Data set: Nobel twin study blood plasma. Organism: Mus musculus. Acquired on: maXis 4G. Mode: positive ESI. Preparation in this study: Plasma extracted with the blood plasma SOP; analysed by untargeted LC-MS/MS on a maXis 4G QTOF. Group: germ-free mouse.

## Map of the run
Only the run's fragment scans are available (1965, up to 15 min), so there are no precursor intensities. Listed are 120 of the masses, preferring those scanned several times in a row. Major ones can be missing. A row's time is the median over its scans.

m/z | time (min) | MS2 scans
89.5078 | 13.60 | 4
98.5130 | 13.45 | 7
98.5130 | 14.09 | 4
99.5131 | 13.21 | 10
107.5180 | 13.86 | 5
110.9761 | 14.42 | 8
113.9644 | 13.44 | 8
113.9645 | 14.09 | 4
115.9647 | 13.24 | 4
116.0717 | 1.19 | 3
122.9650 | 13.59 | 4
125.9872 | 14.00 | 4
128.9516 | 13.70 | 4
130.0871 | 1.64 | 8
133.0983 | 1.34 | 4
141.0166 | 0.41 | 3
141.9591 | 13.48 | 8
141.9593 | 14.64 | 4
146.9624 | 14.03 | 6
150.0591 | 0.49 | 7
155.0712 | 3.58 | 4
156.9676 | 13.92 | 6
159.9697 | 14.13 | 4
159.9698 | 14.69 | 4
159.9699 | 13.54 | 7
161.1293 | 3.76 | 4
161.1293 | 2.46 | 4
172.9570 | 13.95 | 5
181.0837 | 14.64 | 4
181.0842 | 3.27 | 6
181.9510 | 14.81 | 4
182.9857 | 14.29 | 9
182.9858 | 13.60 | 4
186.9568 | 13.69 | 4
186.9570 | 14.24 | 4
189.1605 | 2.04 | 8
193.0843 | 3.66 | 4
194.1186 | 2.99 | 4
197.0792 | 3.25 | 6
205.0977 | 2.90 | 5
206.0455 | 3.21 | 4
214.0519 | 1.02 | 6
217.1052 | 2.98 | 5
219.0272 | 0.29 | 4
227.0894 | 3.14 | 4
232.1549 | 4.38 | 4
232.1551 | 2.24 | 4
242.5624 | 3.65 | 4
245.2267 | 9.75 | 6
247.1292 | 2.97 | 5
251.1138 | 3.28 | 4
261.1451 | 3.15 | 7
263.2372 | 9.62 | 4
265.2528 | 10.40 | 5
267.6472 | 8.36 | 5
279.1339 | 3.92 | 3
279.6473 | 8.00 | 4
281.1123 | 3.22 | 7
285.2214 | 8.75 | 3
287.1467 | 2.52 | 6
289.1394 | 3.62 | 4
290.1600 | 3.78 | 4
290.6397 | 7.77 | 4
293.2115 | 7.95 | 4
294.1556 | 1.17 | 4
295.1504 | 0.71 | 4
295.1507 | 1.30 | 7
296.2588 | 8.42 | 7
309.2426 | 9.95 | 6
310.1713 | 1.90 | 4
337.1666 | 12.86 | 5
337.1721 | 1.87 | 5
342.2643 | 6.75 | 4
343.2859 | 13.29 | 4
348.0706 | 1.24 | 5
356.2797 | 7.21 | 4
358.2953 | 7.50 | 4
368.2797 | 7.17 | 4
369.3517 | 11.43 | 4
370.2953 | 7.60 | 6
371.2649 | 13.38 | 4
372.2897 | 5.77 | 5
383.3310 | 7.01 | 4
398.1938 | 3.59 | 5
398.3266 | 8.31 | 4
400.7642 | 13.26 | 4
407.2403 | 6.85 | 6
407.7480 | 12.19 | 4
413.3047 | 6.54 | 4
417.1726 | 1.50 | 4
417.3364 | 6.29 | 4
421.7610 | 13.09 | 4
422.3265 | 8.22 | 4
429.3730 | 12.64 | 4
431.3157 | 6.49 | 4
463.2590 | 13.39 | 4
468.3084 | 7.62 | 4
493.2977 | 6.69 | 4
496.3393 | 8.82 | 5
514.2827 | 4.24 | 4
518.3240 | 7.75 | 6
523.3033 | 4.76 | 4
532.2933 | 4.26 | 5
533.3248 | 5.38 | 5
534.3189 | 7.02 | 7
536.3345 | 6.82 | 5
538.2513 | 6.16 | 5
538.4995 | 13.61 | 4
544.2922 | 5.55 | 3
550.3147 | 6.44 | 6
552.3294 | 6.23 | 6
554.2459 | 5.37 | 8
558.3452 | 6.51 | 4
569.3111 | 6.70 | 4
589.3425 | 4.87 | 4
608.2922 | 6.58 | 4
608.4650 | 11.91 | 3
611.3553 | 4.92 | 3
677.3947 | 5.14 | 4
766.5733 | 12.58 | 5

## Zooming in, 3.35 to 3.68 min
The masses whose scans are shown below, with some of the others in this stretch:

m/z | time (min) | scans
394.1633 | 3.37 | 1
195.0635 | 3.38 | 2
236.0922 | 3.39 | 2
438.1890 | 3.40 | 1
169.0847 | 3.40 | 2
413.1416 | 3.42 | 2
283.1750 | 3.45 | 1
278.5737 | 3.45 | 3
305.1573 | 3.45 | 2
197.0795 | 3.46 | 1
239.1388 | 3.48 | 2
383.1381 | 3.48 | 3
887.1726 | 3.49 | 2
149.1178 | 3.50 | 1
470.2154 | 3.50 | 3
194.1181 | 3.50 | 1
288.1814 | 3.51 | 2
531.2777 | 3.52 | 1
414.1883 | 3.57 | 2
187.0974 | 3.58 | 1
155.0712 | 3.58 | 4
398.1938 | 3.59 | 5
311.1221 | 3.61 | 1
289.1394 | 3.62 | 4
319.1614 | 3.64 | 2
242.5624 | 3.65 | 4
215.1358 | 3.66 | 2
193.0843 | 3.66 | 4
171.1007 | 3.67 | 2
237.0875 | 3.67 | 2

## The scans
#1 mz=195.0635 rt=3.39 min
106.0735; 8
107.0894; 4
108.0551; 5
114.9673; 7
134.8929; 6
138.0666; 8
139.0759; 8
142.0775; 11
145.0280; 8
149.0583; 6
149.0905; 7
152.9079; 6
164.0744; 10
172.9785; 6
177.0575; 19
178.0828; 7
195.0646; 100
Best ion formula, uncertain: C8H12NaO4+. Another ion of the same compound would help confirm this.

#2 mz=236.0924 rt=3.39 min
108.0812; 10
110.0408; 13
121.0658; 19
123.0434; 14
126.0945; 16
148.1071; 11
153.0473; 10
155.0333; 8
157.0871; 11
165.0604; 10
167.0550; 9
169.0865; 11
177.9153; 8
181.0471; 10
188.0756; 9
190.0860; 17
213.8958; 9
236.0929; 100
Best ion formula, uncertain: C12H14NO4+. A better scan would help confirm this.

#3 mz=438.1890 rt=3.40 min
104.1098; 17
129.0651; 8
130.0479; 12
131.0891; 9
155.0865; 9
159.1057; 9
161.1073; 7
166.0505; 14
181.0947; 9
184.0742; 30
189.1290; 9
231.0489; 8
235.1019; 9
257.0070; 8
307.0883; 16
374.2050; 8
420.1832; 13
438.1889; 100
Small ions: 161.1073 C10H13N2+, 155.0865 C12H11+.

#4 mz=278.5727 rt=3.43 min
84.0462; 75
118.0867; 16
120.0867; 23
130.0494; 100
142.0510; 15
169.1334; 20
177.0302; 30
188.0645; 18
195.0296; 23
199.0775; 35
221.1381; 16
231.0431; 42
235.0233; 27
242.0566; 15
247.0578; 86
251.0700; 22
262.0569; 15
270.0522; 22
Not annotated.

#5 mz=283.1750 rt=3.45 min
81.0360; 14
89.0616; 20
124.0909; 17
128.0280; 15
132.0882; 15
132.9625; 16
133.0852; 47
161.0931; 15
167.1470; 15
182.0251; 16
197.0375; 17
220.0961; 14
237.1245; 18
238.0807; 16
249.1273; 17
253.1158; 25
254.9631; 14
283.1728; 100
Small ions: 161.0931 C6H13N2O3+.

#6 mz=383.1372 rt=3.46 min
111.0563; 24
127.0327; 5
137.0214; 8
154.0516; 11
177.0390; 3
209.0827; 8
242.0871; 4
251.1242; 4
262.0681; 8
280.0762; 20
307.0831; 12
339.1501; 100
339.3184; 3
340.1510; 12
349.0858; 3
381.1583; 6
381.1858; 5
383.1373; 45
Tentatively nadifloxacin, CC1CCc2c(N3CCC(O)CC3)c(F)cc3c(=O)c(C(=O)O)cn1c23 (C19H21FN2O4, [M+Na]+). Confidence 0.56.
Annotated peaks: m/z 137.0214 C5H6NaO3+ | m/z 209.0827 C11H13O4+ | m/z 251.1242 C18H16F+ | m/z 262.0681 C17H9FNO+ | m/z 307.0831 C16H14NNaO4+• | m/z 339.1501 C18H21FN2NaO2+ loss of CO2 | m/z 383.1373 C19H21FN2NaO4+ (precursor)
Possible structures for C19H21FN2O4 [M+Na]+ (probability): 56% nadifloxacin, CC1CCc2c(N3CCC(O)CC3)c(F)cc3c(=O)c(C(=O)O)cn1c23 | 44% none of these

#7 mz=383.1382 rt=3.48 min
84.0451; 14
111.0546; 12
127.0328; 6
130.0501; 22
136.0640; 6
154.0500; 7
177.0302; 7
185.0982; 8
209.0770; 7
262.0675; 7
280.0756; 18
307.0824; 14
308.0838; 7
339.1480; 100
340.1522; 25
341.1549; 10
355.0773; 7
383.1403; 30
Best structure, with high confidence: nadifloxacin, CC1CCc2c(N3CCC(O)CC3)c(F)cc3c(=O)c(C(=O)O)cn1c23 (C19H21FN2O4, [M+Na]+). Confidence 1.00. Likely class: Quinolines and derivatives.
Annotated peaks: m/z 84.0451 C4H6NO+ | m/z 130.0501 C5H8NO3+ | m/z 154.0500 C7H8NO3+ | m/z 177.0302 C8H5N2O3+ | m/z 185.0982 C10H14FO2+ | m/z 209.0770 C15H10F+ | m/z 262.0675 C17H9FNO+ | m/z 307.0824 C16H14NNaO4+• | m/z 339.1480 C18H21FN2NaO2+ loss of CO2 | m/z 383.1403 C19H21FN2NaO4+ (precursor)
Possible structures for C19H21FN2O4 [M+Na]+ (probability): 100% nadifloxacin, CC1CCc2c(N3CCC(O)CC3)c(F)cc3c(=O)c(C(=O)O)cn1c23 | 0% none of these

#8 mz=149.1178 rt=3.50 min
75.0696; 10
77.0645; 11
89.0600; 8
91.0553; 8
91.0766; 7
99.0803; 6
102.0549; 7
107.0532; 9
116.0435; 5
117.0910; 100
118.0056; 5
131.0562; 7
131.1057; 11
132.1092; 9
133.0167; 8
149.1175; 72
Ion C7H17O3+, likely [M+H]+ of C7H16O3; structure open. A better scan would help confirm this. Confidence 0.84.
Annotated peaks: m/z 89.0600 C4H9O2+ loss of C3H8O | m/z 91.0766 C4H11O2+ loss of C3H6O | m/z 99.0803 C6H11O+ | m/z 117.0910 C6H13O2+ loss of CH4O | m/z 149.1175 C7H17O3+ (precursor)

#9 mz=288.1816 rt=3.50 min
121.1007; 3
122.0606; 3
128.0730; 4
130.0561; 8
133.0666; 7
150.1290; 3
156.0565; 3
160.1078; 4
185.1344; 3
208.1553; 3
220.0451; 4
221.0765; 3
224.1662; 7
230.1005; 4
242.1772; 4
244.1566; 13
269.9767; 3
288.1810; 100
Neutral losses: CH2O2 to 242.1772, CH2O2 + H2O to 224.1662. Small ions: 150.1290 C10H16N+.

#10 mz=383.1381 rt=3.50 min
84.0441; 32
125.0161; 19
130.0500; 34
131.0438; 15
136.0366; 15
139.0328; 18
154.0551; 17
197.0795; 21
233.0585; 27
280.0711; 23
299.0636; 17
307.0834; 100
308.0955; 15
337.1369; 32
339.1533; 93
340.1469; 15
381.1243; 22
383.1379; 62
Tentatively nadifloxacin, CC1CCc2c(N3CCC(O)CC3)c(F)cc3c(=O)c(C(=O)O)cn1c23 (C19H21FN2O4, [M+Na]+). Confidence 0.56. Likely class: Quinolines and derivatives.
Annotated peaks: m/z 84.0441 C4H6NO+ | m/z 125.0161 C5H2FN2O+ | m/z 130.0500 C5H8NO3+ | m/z 131.0438 C2H8N2NaO3+ | m/z 136.0366 C5H7NNaO2+ | m/z 154.0551 C7H7FN2O+• | m/z 197.0795 C8H14NaO4+ | m/z 280.0711 C15H13NaO4+• | m/z 307.0834 C16H14NNaO4+• | m/z 308.0955 C16H14FN2NaO2+• | m/z 383.1379 C19H21FN2NaO4+ (precursor)
Possible structures for C19H21FN2O4 [M+Na]+ (probability): 56% nadifloxacin, CC1CCc2c(N3CCC(O)CC3)c(F)cc3c(=O)c(C(=O)O)cn1c23 | 44% none of these

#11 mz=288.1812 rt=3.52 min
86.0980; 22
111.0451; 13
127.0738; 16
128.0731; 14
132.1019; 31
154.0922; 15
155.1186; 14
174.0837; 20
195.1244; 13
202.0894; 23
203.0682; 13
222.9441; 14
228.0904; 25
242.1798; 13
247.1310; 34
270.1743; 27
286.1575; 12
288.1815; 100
Small ions: 111.0451 C6H7O2+.

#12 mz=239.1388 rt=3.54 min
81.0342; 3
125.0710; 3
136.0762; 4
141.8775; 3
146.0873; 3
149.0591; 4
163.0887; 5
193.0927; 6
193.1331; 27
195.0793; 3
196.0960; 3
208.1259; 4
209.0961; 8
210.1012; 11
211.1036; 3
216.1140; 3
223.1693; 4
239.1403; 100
Best ion formula, uncertain: C12H19N2O3+.

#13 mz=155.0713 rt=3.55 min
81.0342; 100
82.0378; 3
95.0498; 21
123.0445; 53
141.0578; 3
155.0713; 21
Neutral losses: C2H4O2 to 95.0498. Small ions: 95.0498 C6H7O+, 81.0342 C5H5O+.

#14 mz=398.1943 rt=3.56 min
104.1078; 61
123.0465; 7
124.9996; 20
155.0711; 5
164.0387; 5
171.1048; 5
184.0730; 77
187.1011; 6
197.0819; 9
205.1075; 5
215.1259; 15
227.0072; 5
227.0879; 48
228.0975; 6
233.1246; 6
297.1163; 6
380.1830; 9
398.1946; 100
Best ion formula, uncertain: C16H33NO8P+. Confidence 0.58. Likely class: Glycerophospholipids.
Annotated peaks: m/z 104.1078 C5H14NO+ | m/z 124.9996 C2H6O4P+ | m/z 155.0711 C8H11O3+ | m/z 197.0819 C10H13O4+ | m/z 205.1075 C9H17O5+ | m/z 398.1946 C16H33NO8P+ (precursor)

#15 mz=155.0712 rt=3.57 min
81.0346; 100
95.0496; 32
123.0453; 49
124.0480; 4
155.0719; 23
Neutral losses: CH4O to 123.0453, C2H4O2 to 95.0496. Small ions: 123.0453 C7H7O2+, 95.0496 C6H7O+, 81.0346 C5H5O+. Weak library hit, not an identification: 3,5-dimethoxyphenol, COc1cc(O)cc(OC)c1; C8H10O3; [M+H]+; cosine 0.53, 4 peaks.

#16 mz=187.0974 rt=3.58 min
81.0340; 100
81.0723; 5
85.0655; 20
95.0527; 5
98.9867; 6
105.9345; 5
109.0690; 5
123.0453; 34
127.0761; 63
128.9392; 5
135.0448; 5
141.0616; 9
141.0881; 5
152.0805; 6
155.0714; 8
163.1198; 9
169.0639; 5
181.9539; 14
Best ion formula, uncertain: C9H15O4+. Another ion of the same compound would help confirm this. Confidence 0.73.
Annotated peaks: m/z 81.0340 C5H5O+ | m/z 85.0655 C5H9O+ | m/z 123.0453 C7H7O2+ | m/z 127.0761 C7H11O2+ loss of C2H4O2 | m/z 135.0448 C8H7O2+ | m/z 155.0714 C8H11O3+ loss of CH4O

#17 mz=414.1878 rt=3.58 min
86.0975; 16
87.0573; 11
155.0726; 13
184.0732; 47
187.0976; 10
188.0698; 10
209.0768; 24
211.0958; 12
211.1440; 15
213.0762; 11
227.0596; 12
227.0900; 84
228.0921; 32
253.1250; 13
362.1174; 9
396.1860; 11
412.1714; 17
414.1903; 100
Small ions: 86.0975 C5H12N+.

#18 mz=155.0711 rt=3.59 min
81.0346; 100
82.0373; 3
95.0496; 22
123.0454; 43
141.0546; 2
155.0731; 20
Neutral losses: CH4O to 123.0454, C2H4O2 to 95.0496. Small ions: 123.0454 C7H7O2+, 95.0496 C6H7O+, 81.0346 C5H5O+.

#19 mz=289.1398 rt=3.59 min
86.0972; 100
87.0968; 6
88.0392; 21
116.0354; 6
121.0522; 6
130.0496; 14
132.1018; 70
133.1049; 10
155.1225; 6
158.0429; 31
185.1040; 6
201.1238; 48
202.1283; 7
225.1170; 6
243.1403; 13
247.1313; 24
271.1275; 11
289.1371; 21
Ion C12H21N2O6+, likely [M+H]+ of C12H20N2O6; structure open. Confidence 0.94. Likely class: Carboxylic acids and derivatives.
Annotated peaks: m/z 86.0972 C5H12N+ | m/z 88.0392 C3H6NO2+ | m/z 116.0354 C4H6NO3+ | m/z 130.0496 C5H8NO3+ | m/z 132.1018 C6H14NO2+ | m/z 201.1238 C9H17N2O3+ loss of C3H4O3 | m/z 247.1313 C10H19N2O5+ loss of C2H2O

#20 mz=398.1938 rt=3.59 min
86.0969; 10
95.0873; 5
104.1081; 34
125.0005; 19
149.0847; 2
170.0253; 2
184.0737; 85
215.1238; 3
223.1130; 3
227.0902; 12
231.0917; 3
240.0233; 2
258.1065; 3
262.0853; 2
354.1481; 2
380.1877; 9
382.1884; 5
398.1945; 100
Small ions: 104.1081 C5H14NO+, 86.0969 C5H12N+. Often a marker: 104.1081 (choline); isomers are possible.

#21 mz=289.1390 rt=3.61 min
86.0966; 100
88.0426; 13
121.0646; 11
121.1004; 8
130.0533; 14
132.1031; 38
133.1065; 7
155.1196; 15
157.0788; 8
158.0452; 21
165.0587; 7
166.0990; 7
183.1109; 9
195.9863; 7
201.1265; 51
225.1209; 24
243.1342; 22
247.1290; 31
Best ion formula, uncertain: C12H21N2O6+. Confidence 0.71. Likely class: Carboxylic acids and derivatives.
Annotated peaks: m/z 86.0966 C5H12N+ | m/z 121.0646 C8H9O+ | m/z 130.0533 C8H6N2+• | m/z 132.1031 C6H14NO2+ | m/z 155.1196 C8H15N2O+ | m/z 158.0452 C6H8NO4+ | m/z 243.1342 C11H19N2O4+ loss of CH2O2 | m/z 247.1290 C10H19N2O5+ loss of C2H2O

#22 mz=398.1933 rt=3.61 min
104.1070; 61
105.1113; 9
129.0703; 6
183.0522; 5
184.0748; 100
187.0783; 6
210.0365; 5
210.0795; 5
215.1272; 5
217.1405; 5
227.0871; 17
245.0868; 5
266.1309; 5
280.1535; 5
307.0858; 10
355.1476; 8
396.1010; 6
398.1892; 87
Small ions: 129.0703 C10H9+, 104.1070 C5H14NO+. Often a marker: 104.1070 (choline); isomers are possible.

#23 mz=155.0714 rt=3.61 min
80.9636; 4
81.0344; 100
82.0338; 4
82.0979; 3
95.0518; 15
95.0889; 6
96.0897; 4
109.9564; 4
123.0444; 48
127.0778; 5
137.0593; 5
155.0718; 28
Neutral losses: C2H4O2 to 95.0518. Small ions: 81.0344 C5H5O+.

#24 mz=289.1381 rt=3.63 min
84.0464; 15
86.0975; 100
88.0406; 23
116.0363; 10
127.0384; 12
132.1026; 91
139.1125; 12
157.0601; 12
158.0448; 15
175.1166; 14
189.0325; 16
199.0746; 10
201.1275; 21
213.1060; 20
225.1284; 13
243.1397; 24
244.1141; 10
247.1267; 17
Small ions: 132.1026 C6H14NO2+, 88.0406 C3H6NO2+, 86.0975 C5H12N+. Often a marker: 86.0975 (leucine or isoleucine immonium); isomers are possible.

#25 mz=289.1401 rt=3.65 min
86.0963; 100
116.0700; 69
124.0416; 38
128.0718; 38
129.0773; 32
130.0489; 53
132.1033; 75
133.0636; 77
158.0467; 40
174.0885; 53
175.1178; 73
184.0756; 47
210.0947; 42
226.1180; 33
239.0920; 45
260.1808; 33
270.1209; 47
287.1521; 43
Small ions: 132.1033 C6H14NO2+, 128.0718 C6H10NO2+, 86.0963 C5H12N+.

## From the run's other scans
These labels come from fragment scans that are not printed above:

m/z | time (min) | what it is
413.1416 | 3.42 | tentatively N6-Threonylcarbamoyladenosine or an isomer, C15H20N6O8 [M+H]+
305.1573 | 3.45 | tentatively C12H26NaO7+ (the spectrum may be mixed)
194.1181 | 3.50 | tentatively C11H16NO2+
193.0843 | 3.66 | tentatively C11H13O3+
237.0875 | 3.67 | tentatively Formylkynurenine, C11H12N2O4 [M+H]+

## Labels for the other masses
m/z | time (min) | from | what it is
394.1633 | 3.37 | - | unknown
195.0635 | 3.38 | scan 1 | tentatively C8H12NaO4+
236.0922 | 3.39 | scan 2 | tentatively C12H14NO4+
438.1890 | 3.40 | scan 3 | unknown
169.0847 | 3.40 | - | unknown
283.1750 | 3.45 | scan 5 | unknown
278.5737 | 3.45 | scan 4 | unknown
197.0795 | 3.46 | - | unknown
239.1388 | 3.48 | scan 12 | tentatively C12H19N2O3+
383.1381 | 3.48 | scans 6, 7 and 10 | nadifloxacin, C19H21FN2O4 [M+Na]+
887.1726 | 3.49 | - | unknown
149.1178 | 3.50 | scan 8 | probably C7H16O3 [M+H]+
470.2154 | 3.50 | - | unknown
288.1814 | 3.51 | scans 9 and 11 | unknown
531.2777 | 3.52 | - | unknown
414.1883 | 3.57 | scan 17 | unknown
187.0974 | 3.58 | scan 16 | tentatively C9H15O4+
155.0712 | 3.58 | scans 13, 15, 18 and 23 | unknown
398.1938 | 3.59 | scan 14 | tentatively C16H33NO8P+
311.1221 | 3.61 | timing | probably [M+Na]+ of the molecule that gives 289.1394 (C12H20N2O6)
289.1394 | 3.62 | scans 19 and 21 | probably C12H20N2O6 [M+H]+
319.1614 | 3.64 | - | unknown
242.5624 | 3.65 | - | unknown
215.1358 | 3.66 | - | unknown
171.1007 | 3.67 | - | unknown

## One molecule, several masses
- At 3.62 min, 2 masses probably come from one molecule, C12H20N2O6: 289.1394 [M+H]+ and 311.1221 [M+Na]+.